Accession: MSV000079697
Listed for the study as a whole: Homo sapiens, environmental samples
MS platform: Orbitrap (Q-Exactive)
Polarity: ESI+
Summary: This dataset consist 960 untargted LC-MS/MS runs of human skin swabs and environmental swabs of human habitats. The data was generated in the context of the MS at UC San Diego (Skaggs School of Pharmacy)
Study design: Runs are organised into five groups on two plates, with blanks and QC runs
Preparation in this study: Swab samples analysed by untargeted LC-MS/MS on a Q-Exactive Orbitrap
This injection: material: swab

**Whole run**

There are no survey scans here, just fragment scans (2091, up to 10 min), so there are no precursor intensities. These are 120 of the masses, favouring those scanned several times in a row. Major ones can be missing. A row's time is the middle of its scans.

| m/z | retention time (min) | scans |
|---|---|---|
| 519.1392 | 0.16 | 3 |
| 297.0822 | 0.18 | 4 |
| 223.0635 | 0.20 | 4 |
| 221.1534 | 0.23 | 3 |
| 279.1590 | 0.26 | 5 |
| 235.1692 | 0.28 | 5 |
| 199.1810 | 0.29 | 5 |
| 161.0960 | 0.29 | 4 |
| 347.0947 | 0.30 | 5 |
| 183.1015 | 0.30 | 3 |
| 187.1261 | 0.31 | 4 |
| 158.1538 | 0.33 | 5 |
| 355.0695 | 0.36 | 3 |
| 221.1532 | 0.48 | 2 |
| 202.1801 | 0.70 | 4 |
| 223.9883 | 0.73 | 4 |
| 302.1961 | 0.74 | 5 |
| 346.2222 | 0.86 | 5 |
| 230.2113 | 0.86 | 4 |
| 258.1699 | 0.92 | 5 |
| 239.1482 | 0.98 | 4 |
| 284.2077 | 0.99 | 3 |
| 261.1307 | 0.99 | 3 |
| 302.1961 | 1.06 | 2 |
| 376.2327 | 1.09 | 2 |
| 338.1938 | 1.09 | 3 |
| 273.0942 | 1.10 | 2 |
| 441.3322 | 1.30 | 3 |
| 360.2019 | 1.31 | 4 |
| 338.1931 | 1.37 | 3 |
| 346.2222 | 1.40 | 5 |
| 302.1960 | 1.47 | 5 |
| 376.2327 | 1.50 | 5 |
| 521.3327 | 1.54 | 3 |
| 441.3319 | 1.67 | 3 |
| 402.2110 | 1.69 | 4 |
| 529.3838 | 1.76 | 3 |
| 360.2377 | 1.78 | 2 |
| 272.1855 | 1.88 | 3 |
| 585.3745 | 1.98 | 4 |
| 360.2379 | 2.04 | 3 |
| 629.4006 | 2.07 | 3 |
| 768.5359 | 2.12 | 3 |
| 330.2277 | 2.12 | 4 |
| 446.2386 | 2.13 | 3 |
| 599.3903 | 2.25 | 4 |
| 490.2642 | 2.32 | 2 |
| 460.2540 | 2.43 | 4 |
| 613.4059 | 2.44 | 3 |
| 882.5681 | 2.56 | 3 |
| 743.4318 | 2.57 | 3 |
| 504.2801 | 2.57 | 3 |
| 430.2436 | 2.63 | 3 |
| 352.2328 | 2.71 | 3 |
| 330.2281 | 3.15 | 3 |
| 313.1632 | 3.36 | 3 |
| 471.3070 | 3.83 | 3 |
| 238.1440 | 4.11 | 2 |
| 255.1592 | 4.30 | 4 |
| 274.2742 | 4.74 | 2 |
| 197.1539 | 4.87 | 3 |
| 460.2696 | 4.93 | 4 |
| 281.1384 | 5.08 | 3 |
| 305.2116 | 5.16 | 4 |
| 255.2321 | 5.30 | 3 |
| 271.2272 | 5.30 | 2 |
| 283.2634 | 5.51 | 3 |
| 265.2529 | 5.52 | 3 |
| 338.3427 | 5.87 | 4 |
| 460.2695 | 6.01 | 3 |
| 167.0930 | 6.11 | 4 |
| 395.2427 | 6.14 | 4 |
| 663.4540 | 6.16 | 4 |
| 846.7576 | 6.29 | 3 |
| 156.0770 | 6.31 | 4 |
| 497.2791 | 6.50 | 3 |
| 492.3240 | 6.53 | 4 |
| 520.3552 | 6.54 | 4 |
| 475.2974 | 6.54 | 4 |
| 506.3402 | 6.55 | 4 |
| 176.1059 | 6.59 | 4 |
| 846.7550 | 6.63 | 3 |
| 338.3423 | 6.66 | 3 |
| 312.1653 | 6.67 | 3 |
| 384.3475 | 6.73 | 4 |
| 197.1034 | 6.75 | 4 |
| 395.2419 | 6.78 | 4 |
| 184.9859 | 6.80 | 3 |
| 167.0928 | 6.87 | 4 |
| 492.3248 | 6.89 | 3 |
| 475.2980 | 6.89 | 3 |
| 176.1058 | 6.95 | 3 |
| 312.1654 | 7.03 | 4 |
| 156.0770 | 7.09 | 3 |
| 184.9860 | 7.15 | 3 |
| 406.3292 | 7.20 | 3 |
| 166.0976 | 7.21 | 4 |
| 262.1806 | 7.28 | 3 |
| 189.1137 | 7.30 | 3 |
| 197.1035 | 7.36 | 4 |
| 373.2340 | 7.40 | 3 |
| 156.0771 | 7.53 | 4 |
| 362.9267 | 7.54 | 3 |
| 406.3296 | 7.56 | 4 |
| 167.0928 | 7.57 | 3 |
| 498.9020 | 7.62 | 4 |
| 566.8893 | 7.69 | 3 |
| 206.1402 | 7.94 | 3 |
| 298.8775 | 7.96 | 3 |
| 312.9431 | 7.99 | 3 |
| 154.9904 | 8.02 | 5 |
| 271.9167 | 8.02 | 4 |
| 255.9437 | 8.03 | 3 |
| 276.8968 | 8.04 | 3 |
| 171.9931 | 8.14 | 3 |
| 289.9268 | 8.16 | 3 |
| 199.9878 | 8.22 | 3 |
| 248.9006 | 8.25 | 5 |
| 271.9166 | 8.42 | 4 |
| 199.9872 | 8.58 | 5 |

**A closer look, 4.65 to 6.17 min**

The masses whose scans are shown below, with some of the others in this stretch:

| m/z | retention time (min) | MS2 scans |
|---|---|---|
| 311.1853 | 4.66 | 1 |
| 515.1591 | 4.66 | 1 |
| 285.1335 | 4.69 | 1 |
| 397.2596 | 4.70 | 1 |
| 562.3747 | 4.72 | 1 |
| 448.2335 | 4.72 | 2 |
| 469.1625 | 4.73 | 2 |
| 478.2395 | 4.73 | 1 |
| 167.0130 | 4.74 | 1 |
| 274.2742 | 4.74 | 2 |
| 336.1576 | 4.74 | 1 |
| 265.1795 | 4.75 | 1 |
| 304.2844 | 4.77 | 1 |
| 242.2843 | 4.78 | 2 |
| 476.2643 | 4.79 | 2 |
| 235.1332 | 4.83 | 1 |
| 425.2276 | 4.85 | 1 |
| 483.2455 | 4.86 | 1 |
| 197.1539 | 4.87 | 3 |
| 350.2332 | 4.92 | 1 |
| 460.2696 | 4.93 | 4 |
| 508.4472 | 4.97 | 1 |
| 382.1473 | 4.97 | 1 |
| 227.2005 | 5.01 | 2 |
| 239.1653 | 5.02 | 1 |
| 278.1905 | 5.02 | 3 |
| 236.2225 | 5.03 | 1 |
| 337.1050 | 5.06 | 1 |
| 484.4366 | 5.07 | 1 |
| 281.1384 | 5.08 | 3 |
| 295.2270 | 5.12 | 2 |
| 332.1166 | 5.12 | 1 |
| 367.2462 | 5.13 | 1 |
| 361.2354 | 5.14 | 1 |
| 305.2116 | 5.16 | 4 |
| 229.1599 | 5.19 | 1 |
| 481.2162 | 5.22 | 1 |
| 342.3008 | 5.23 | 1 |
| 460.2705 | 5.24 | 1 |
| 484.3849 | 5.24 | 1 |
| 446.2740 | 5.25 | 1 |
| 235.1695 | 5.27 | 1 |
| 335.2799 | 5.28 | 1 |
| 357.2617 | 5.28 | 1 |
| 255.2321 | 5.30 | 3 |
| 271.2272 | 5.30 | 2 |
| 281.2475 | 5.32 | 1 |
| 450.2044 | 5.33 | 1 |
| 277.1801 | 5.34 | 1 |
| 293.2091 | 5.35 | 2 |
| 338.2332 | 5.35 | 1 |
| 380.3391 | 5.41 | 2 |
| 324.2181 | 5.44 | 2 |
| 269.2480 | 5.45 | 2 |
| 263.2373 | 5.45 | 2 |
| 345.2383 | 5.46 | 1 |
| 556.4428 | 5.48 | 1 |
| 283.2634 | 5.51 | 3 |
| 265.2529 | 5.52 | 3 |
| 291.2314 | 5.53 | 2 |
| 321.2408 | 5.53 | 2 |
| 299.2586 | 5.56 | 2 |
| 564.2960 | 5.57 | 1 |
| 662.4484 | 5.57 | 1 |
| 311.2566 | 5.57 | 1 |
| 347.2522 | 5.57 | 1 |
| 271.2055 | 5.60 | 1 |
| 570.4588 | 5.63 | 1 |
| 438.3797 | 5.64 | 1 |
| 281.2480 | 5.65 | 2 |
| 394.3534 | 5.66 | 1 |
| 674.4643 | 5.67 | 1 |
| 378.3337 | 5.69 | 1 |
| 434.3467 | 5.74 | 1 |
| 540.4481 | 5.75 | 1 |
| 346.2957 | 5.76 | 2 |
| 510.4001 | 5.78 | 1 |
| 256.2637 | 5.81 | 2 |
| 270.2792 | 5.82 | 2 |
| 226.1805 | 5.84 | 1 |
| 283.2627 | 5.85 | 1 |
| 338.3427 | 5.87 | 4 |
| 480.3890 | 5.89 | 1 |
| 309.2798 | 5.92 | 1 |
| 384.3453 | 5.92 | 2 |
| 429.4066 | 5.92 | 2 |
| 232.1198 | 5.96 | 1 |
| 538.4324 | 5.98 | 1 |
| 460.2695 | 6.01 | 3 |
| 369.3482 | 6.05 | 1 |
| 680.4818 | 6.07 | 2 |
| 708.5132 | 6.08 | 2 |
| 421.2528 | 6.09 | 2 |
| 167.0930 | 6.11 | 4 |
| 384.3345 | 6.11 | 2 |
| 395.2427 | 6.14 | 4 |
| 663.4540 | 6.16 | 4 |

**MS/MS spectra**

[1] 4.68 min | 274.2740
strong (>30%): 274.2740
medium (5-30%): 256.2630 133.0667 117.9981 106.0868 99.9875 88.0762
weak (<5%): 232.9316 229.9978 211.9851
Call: Ion formula C16H36NO2+; adduct and structure open.

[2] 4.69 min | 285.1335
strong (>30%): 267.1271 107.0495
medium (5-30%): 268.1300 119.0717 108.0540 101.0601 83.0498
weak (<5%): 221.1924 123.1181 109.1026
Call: Ion formula probably C14H21O6+. Another ion of the same compound would help confirm this. Confidence 0.58.
Annotated peaks: 107.0495: C7H7O+; 101.0601: C5H9O2+; 83.0498: C5H7O+

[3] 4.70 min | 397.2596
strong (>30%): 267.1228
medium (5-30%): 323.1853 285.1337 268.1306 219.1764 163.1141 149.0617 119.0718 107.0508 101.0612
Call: Ion formula C23H33N4O2+; adduct and structure open. A better scan would help confirm this.

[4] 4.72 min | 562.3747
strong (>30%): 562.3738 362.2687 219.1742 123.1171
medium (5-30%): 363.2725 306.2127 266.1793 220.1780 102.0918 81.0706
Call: Ion formula probably C32H52NO7+. Confidence 0.61.
Possible structures for C32H51NO7 [M+H]+ (probability): CC(C)(C)c1cc(CCC(=O)OCCN2C(C)(C)CC(OC(=O)CCC(=O)O)CC2(C)C)cc(C(C)(C)C)c1O (in silico) 0.19; something else 0.81
Annotated peaks: 562.3738: precursor; 362.2687: C22H36NO3+; 219.1742: C15H23O+; 102.0918: C5H12NO+; 81.0706: C6H9+

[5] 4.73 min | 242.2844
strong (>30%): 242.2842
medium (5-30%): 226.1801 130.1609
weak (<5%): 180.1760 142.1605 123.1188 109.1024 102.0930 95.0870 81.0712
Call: Ion formula probably C16H36N+.

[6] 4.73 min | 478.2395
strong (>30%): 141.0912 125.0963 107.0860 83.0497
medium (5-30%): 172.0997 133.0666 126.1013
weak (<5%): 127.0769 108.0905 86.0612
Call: Small ions: 107.0860 C8H11+, 83.0497 C5H7O+.

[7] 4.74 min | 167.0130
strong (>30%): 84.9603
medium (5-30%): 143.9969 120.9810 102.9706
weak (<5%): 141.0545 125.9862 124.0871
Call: Reads as inorganic or metal-containing ion. Confidence 0.80.

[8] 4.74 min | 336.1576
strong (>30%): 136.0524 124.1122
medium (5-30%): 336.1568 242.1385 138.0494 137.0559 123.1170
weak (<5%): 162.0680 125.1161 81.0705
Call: Ion formula probably C15H27ClNO5+. Confidence 0.50.
Possible structures for C15H26ClNO5 [M+H]+ (probability): CC1(C)CC(OC(=O)CCC(=O)O)CC(C)(C)N1OCCCl (in silico) 0.15; something else 0.85
Annotated peaks: 336.1568: precursor; 242.1385: C12H20NO4+; 136.0524: C5H11ClNO+; 124.1122: C8H14N+; 81.0705: C6H9+

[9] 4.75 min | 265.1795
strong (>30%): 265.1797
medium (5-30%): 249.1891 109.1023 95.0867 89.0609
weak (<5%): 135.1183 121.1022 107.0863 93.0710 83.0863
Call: Ion formula probably C16H25O3+. Confidence 0.81.
Possible structures for C16H24O3 [M+H]+ (probability): COC1C=C(CCC2(C)C(C)=CCCC2C)C(=O)O1 0.12; C=C(C)C(C)CC(O)C(C)=CCCC1=CC(=O)OC1 0.08; C=C1OC(=O)OC1(C)CCC=C(C)CCC=C(C)C 0.04; something else 0.76
Annotated peaks: 265.1797: precursor; 135.1183: C10H15+; 121.1022: C9H13+; 109.1023: C8H13+; 107.0863: C8H11+; 95.0867: C7H11+; 93.0710: C7H9+; 83.0863: C6H11+

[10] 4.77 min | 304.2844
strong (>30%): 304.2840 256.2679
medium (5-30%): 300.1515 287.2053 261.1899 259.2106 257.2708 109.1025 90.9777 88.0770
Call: Ion formula C17H38NO3+; adduct and structure open. A better scan would help confirm this.

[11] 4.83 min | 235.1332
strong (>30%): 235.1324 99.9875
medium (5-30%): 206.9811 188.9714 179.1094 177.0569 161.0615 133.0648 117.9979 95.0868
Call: Ion formula probably C14H19O3+.

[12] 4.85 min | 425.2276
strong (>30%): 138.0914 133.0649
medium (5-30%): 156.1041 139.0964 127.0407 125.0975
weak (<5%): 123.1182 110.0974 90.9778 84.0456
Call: Ion formula probably C24H34NaO5+. Another ion of the same compound would help confirm this. Much of the strong signal is not assigned to this ion.

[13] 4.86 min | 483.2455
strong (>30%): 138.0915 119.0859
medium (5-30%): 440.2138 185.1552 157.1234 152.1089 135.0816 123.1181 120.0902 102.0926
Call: Small ions: 157.1234 C9H17O2+, 135.0816 C9H11O+, 119.0859 C9H11+.

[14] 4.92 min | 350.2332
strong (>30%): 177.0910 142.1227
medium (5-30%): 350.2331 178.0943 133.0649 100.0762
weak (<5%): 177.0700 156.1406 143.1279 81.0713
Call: Ion formula probably C20H32NO4+. Another ion of the same compound would help confirm this. Confidence 0.60.
Annotated peaks: 350.2331: precursor; 177.0910: C11H13O2+; 142.1227: C8H16NO+; 133.0649: C9H9O+; 100.0762: C5H10NO+

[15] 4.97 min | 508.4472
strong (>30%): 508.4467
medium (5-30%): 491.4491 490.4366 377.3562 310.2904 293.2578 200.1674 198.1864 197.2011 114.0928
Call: Losses from the precursor: H2O to 490.4366.

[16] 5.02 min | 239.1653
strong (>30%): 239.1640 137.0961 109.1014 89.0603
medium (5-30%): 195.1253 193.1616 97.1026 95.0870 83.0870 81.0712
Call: Ion formula C14H23O3+; adduct and structure open. A better scan would help confirm this.

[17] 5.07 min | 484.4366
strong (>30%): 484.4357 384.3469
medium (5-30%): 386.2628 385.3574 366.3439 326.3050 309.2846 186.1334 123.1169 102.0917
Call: Formula candidates: C29H58NO4+ 0.91. The first would be C29H57NO4 as [M+H]+. Assuming C29H58NO4+: assigned product ions: 384.3469 C23H46NO3+, 326.3050 C20H40NO2+, 102.0917 C5H12NO+.

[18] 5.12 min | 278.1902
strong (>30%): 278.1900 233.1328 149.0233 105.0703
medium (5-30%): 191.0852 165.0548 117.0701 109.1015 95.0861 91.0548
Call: Ion formula C20H24N+; adduct and structure open. Confidence 1.00. Likely class: Dibenzocycloheptenes.
Annotated peaks: 278.1900: precursor; 233.1328: C18H17+; 191.0852: C15H11+; 117.0701: C9H9+; 109.1015: C8H13+; 105.0703: C8H9+; 95.0861: C7H11+; 91.0548: C7H7+

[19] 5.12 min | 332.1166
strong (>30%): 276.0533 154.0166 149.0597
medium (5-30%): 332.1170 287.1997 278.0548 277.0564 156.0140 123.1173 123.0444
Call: Small ions: 123.0444 C7H7O2+. Formula candidates: C17H19ClN3O2+ 0.38; C14H22NO6S+ 0.28.

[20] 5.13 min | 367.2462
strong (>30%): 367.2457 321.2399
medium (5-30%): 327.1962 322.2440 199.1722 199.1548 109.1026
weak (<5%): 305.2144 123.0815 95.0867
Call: [M+Na]+ of C19H36O5; probably bempedoic acid, CC(C)(CCCCCC(O)CCCCCC(C)(C)C(=O)O)C(=O)O or a near isomer. A better scan would help confirm this. Confidence 0.81.
Annotated peaks: 367.2457: precursor; 321.2399: C18H34NaO3+; 123.0815: C8H11O+; 95.0867: C7H11+

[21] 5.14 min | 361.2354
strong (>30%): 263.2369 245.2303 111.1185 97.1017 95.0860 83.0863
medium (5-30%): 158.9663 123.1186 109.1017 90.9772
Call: Ion formula C20H34NaO4+; adduct and structure open. Another ion of the same compound would help confirm this.

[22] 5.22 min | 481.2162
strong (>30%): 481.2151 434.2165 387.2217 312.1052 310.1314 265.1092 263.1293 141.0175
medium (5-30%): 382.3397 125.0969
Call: Ion formula probably C21H34N2NaO9+. Confidence 0.83.
Annotated peaks: 481.2151: precursor; 312.1052: C12H19NNaO7+; 310.1314: C18H18N2O3+•; 265.1092: C14H17O5+; 263.1293: C15H19O4+; 125.0969: C8H13O+

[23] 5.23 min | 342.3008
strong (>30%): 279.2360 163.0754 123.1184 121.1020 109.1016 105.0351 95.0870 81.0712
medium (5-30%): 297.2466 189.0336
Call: Ion formula probably C20H40NO3+. Another ion of the same compound would help confirm this.

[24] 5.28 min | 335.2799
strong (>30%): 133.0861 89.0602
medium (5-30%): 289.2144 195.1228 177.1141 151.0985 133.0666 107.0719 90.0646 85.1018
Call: [M+H]+ of C18H38O5; a weak lead is 2-[2-[2-(2-decoxyethoxy)ethoxy]ethoxy]ethanol, CCCCCCCCCCOCCOCCOCCOCCO or something close to it. Confidence 0.51. Likely class: Organooxygen compounds. A better scan would help confirm this.
Annotated peaks: 195.1228: C8H19O5+; 85.1018: C6H13+

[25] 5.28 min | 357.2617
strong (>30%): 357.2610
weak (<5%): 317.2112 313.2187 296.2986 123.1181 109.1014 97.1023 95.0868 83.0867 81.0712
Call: Appears at about the same time as scan 24, and together they fit one molecule, C18H38O5, as [M+H]+ there and [M+Na]+ here. So this ion is probably C18H38NaO5+.
Annotated peaks: 357.2610: precursor; 109.1014: C8H13+; 97.1023: C7H13+; 95.0868: C7H11+; 83.0867: C6H11+

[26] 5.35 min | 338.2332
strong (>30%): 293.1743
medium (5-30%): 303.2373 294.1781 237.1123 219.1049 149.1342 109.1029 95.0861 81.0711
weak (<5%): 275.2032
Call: Ion formula probably C19H32NO4+. Another ion of the same compound would help confirm this. Confidence 0.68.
Annotated peaks: 293.1743: C17H25O4+; 237.1123: C13H17O4+; 95.0861: C7H11+; 81.0711: C6H9+

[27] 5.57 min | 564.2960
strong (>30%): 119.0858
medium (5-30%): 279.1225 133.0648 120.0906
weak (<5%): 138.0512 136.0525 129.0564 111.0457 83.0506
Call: Ion formula probably C33H42NO7+. Confidence 0.60.
Annotated peaks: 279.1225: C15H19O5+; 133.0648: C9H9O+; 119.0858: C9H11+

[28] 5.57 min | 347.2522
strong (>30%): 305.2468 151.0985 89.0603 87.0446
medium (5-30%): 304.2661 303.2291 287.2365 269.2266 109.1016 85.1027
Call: Small ions: 109.1016 C8H13+, 89.0603 C4H9O2+, 87.0446 C4H7O2+.

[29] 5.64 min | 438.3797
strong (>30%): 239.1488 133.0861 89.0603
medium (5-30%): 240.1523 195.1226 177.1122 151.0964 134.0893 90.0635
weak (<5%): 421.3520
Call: Likely formula C23H48O6 ([M+NH4]+, ion C23H52NO6+). Confidence 0.90. Likely class: Organooxygen compounds.
Possible structures for C23H48O6 [M+NH4]+ (probability): 2-[2-[2-[2-(2-tridecoxyethoxy)ethoxy]ethoxy]ethoxy]ethanol, CCCCCCCCCCCCCOCCOCCOCCOCCOCCO 0.13; CCCCCCCCCCCC(C)OCCOCCOCCOCCOCCO (in silico) 0.08; CCCCCCCC(CCCCC)OCCOCCOCCOCCOCCO 0.03; something else 0.76
Annotated peaks: 239.1488: C10H23O6+; 195.1226: C8H19O5+; 151.0964: C6H15O4+

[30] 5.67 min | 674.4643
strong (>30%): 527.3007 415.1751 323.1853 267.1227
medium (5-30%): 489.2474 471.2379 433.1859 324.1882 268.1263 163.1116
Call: Likely CC(C)(C)c1cc(CCC(=O)OCC(CO)(CO)COC(=O)CCc2cc(C(C)(C)C)c(O)c(C(C)(C)C)c2)cc(C(C)(C)C)c1O (C39H60O8, [M+NH4]+). Confidence 0.76. Likely class: Benzene and substituted derivatives.
Possible structures for C39H60O8 [M+NH4]+ (probability): CC(C)(C)c1cc(CCC(=O)OCC(CO)(CO)COC(=O)CCc2cc(C(C)(C)C)c(O)c(C(C)(C)C)c2)cc(C(C)(C)C)c1O 0.76; something else 0.24
Annotated peaks: 489.2474: C27H37O8+; 433.1859: C23H29O8+; 323.1853: C18H27O5+; 267.1227: C14H19O5+; 163.1116: C11H15O+

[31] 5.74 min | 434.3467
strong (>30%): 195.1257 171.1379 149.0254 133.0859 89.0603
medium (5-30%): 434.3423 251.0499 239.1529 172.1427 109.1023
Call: Small ions: 109.1023 C8H13+, 89.0603 C4H9O2+.

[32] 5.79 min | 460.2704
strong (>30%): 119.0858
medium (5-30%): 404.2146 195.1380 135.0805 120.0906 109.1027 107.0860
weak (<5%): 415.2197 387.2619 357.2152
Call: Ion formula probably C26H38NO6+. A better scan would help confirm this. Confidence 0.80.
Annotated peaks: 195.1380: C12H19O2+; 135.0805: C9H11O+; 119.0858: C9H11+; 107.0860: C8H11+

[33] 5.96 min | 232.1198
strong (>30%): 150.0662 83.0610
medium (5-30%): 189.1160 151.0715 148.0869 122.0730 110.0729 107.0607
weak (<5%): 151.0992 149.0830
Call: Ion formula probably C11H14N5O+. The call may need more than this one scan. Confidence 0.70.
Annotated peaks: 151.0992: C7H11N4+; 150.0662: C7H8N3O+; 149.0830: C7H9N4+; 148.0869: C8H10N3+; 107.0607: C6H7N2+; 83.0610: C4H7N2+

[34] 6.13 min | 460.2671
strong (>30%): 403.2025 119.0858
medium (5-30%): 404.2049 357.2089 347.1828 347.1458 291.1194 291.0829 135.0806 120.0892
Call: Losses from the precursor: C4H8 to 404.2049. Small ions: 119.0858 C9H11+.

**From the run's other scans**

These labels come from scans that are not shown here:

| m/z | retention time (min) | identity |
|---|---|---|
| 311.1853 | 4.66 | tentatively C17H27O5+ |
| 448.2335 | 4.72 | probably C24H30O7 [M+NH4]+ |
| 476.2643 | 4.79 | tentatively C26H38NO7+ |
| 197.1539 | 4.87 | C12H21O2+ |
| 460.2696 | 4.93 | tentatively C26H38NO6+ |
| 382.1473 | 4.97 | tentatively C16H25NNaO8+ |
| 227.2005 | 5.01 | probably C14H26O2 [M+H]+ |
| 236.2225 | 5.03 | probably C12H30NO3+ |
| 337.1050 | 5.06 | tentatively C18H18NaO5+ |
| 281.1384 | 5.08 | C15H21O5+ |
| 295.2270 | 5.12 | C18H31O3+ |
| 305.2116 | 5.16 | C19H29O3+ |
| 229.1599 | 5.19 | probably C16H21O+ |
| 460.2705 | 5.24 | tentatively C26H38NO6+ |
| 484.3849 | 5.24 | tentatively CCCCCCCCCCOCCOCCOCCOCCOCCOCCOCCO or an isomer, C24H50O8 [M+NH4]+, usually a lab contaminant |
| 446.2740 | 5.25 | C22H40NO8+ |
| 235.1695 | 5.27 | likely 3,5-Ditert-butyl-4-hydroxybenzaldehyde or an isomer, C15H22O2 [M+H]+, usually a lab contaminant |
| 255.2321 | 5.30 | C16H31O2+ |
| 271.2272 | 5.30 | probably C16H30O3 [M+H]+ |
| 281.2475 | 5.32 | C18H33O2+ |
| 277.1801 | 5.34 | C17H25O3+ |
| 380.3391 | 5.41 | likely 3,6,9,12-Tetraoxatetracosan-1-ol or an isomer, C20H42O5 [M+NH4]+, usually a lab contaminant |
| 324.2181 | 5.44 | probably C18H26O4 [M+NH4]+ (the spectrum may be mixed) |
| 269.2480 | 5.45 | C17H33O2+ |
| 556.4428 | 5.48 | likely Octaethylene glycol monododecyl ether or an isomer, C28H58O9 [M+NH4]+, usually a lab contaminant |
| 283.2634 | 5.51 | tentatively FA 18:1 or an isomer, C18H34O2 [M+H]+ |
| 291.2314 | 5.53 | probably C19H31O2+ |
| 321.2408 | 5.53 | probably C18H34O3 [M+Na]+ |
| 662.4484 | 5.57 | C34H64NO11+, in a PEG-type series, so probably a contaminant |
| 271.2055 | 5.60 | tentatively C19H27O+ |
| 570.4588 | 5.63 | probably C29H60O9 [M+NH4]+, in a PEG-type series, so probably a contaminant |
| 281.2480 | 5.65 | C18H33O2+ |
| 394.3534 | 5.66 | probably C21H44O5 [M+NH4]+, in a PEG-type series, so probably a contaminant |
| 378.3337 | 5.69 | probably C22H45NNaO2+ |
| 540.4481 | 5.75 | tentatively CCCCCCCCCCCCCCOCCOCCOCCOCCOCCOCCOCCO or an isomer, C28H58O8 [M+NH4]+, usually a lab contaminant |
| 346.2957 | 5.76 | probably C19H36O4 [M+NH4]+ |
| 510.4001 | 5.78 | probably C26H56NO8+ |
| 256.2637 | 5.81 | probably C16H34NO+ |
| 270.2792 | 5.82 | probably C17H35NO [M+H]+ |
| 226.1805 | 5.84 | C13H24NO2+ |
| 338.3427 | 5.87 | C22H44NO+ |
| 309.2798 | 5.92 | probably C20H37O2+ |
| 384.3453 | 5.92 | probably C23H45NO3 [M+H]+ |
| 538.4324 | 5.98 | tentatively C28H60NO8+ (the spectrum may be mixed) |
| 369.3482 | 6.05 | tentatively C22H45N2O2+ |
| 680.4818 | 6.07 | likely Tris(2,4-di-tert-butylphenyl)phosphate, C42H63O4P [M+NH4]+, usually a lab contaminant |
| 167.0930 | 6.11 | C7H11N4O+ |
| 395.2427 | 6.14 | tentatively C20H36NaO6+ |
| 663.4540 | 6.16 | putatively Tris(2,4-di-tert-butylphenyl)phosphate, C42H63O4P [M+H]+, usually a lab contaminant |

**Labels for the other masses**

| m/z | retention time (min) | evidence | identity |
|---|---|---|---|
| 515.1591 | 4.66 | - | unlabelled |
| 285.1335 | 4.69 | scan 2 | tentatively C14H21O6+ |
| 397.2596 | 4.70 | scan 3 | probably C23H33N4O2+ |
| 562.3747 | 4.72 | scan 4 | tentatively C32H52NO7+ |
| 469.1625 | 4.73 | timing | probably [M+K]+ of the molecule that gives 448.2335 (C24H30O7) |
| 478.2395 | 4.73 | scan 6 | unlabelled |
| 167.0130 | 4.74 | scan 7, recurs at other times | probably an inorganic or metal-containing ion (perhaps background, or a peak's tail) |
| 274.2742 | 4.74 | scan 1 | probably C16H36NO2+ |
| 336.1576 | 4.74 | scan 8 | tentatively C15H27ClNO5+ |
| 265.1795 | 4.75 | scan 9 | tentatively C16H25O3+ |
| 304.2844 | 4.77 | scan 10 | probably C17H38NO3+ |
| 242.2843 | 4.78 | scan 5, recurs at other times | tentatively C16H36N+ (perhaps background, or a peak's tail) |
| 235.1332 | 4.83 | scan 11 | tentatively C14H19O3+ |
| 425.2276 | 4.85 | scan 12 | tentatively C24H34NaO5+ (the spectrum may be mixed) |
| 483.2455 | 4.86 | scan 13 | unlabelled |
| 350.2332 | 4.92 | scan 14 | tentatively C20H32NO4+ |
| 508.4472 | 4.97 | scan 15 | unlabelled |
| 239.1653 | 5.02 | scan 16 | probably C14H23O3+ |
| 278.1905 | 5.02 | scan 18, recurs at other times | C20H24N+ (perhaps background, or a peak's tail) |
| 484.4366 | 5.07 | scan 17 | unlabelled |
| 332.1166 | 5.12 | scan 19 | unlabelled |
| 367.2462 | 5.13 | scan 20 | likely bempedoic acid or an isomer, C19H36O5 [M+Na]+ |
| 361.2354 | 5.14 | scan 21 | probably C20H34NaO4+ |
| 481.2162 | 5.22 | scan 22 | tentatively C21H34N2NaO9+ |
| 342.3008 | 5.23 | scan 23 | tentatively C20H40NO3+ |
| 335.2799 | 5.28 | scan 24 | tentatively 2-[2-[2-(2-decoxyethoxy)ethoxy]ethoxy]ethanol or an isomer, C18H38O5 [M+H]+, usually a lab contaminant |
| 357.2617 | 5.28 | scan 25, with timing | probably [M+Na]+ of the molecule that gives 335.2799 (C18H38O5), usually a lab contaminant |
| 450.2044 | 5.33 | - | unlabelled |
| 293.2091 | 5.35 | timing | probably [M+Na]+ of the molecule that gives 271.2272 (C16H30O3) |
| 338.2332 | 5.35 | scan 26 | tentatively C19H32NO4+ |
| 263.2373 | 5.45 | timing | probably [M+H-2H2O]+ of the molecule that gives 321.2408 (C18H34O3) |
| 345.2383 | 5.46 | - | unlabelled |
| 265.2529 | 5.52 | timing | probably [M+H-H2O]+ of the molecule that gives 283.2634 (tentatively FA 18:1 or an isomer) |
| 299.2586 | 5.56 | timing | probably [M+H]+ of the molecule that gives 321.2408 (C18H34O3) |
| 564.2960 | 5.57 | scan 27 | tentatively C33H42NO7+ |
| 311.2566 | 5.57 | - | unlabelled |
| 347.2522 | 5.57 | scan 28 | unlabelled |
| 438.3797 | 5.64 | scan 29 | probably C23H48O6 [M+NH4]+, in a PEG-type series, so probably a contaminant |
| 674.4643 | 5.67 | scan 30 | likely CC(C)(C)c1cc(CCC(=O)OCC(CO)(CO)COC(=O)CCc2cc(C(C)(C)C)c(O)c(C(C)(C)C)c2)cc(C(C)(C)C)c1O, C39H60O8 [M+NH4]+, usually a lab contaminant |
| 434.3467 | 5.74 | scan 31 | unlabelled |
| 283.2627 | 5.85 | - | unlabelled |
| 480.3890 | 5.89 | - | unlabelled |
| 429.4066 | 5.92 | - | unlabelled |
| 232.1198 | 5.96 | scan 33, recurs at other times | tentatively C11H14N5O+ (perhaps background, or a peak's tail) |
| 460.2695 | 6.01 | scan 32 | tentatively C26H38NO6+ |
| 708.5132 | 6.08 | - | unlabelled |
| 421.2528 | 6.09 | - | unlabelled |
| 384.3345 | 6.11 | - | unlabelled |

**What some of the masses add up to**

- At 4.72 min, 2 masses probably come from one molecule, C24H30O7: 448.2335 [M+NH4]+ and 469.1625 [M+K]+.
- At 5.28 min, 2 masses probably come from one molecule, tentatively 2-[2-[2-(2-decoxyethoxy)ethoxy]ethoxy]ethanol or an isomer (C18H38O5), usually a lab contaminant: 335.2799 [M+H]+ and 357.2617 [M+Na]+.
- At 5.30 min, 2 masses probably come from one molecule, C16H30O3: 271.2272 [M+H]+ and 293.2091 [M+Na]+.
- At 5.51 min, 2 masses probably come from one molecule, tentatively FA 18:1 or an isomer (C18H34O2): 283.2634 [M+H]+ and 265.2529 [M+H-H2O]+.
- At 5.53 min, 3 masses probably come from one molecule, C18H34O3: 321.2408 [M+Na]+, 299.2586 [M+H]+ and 263.2373 [M+H-2H2O]+.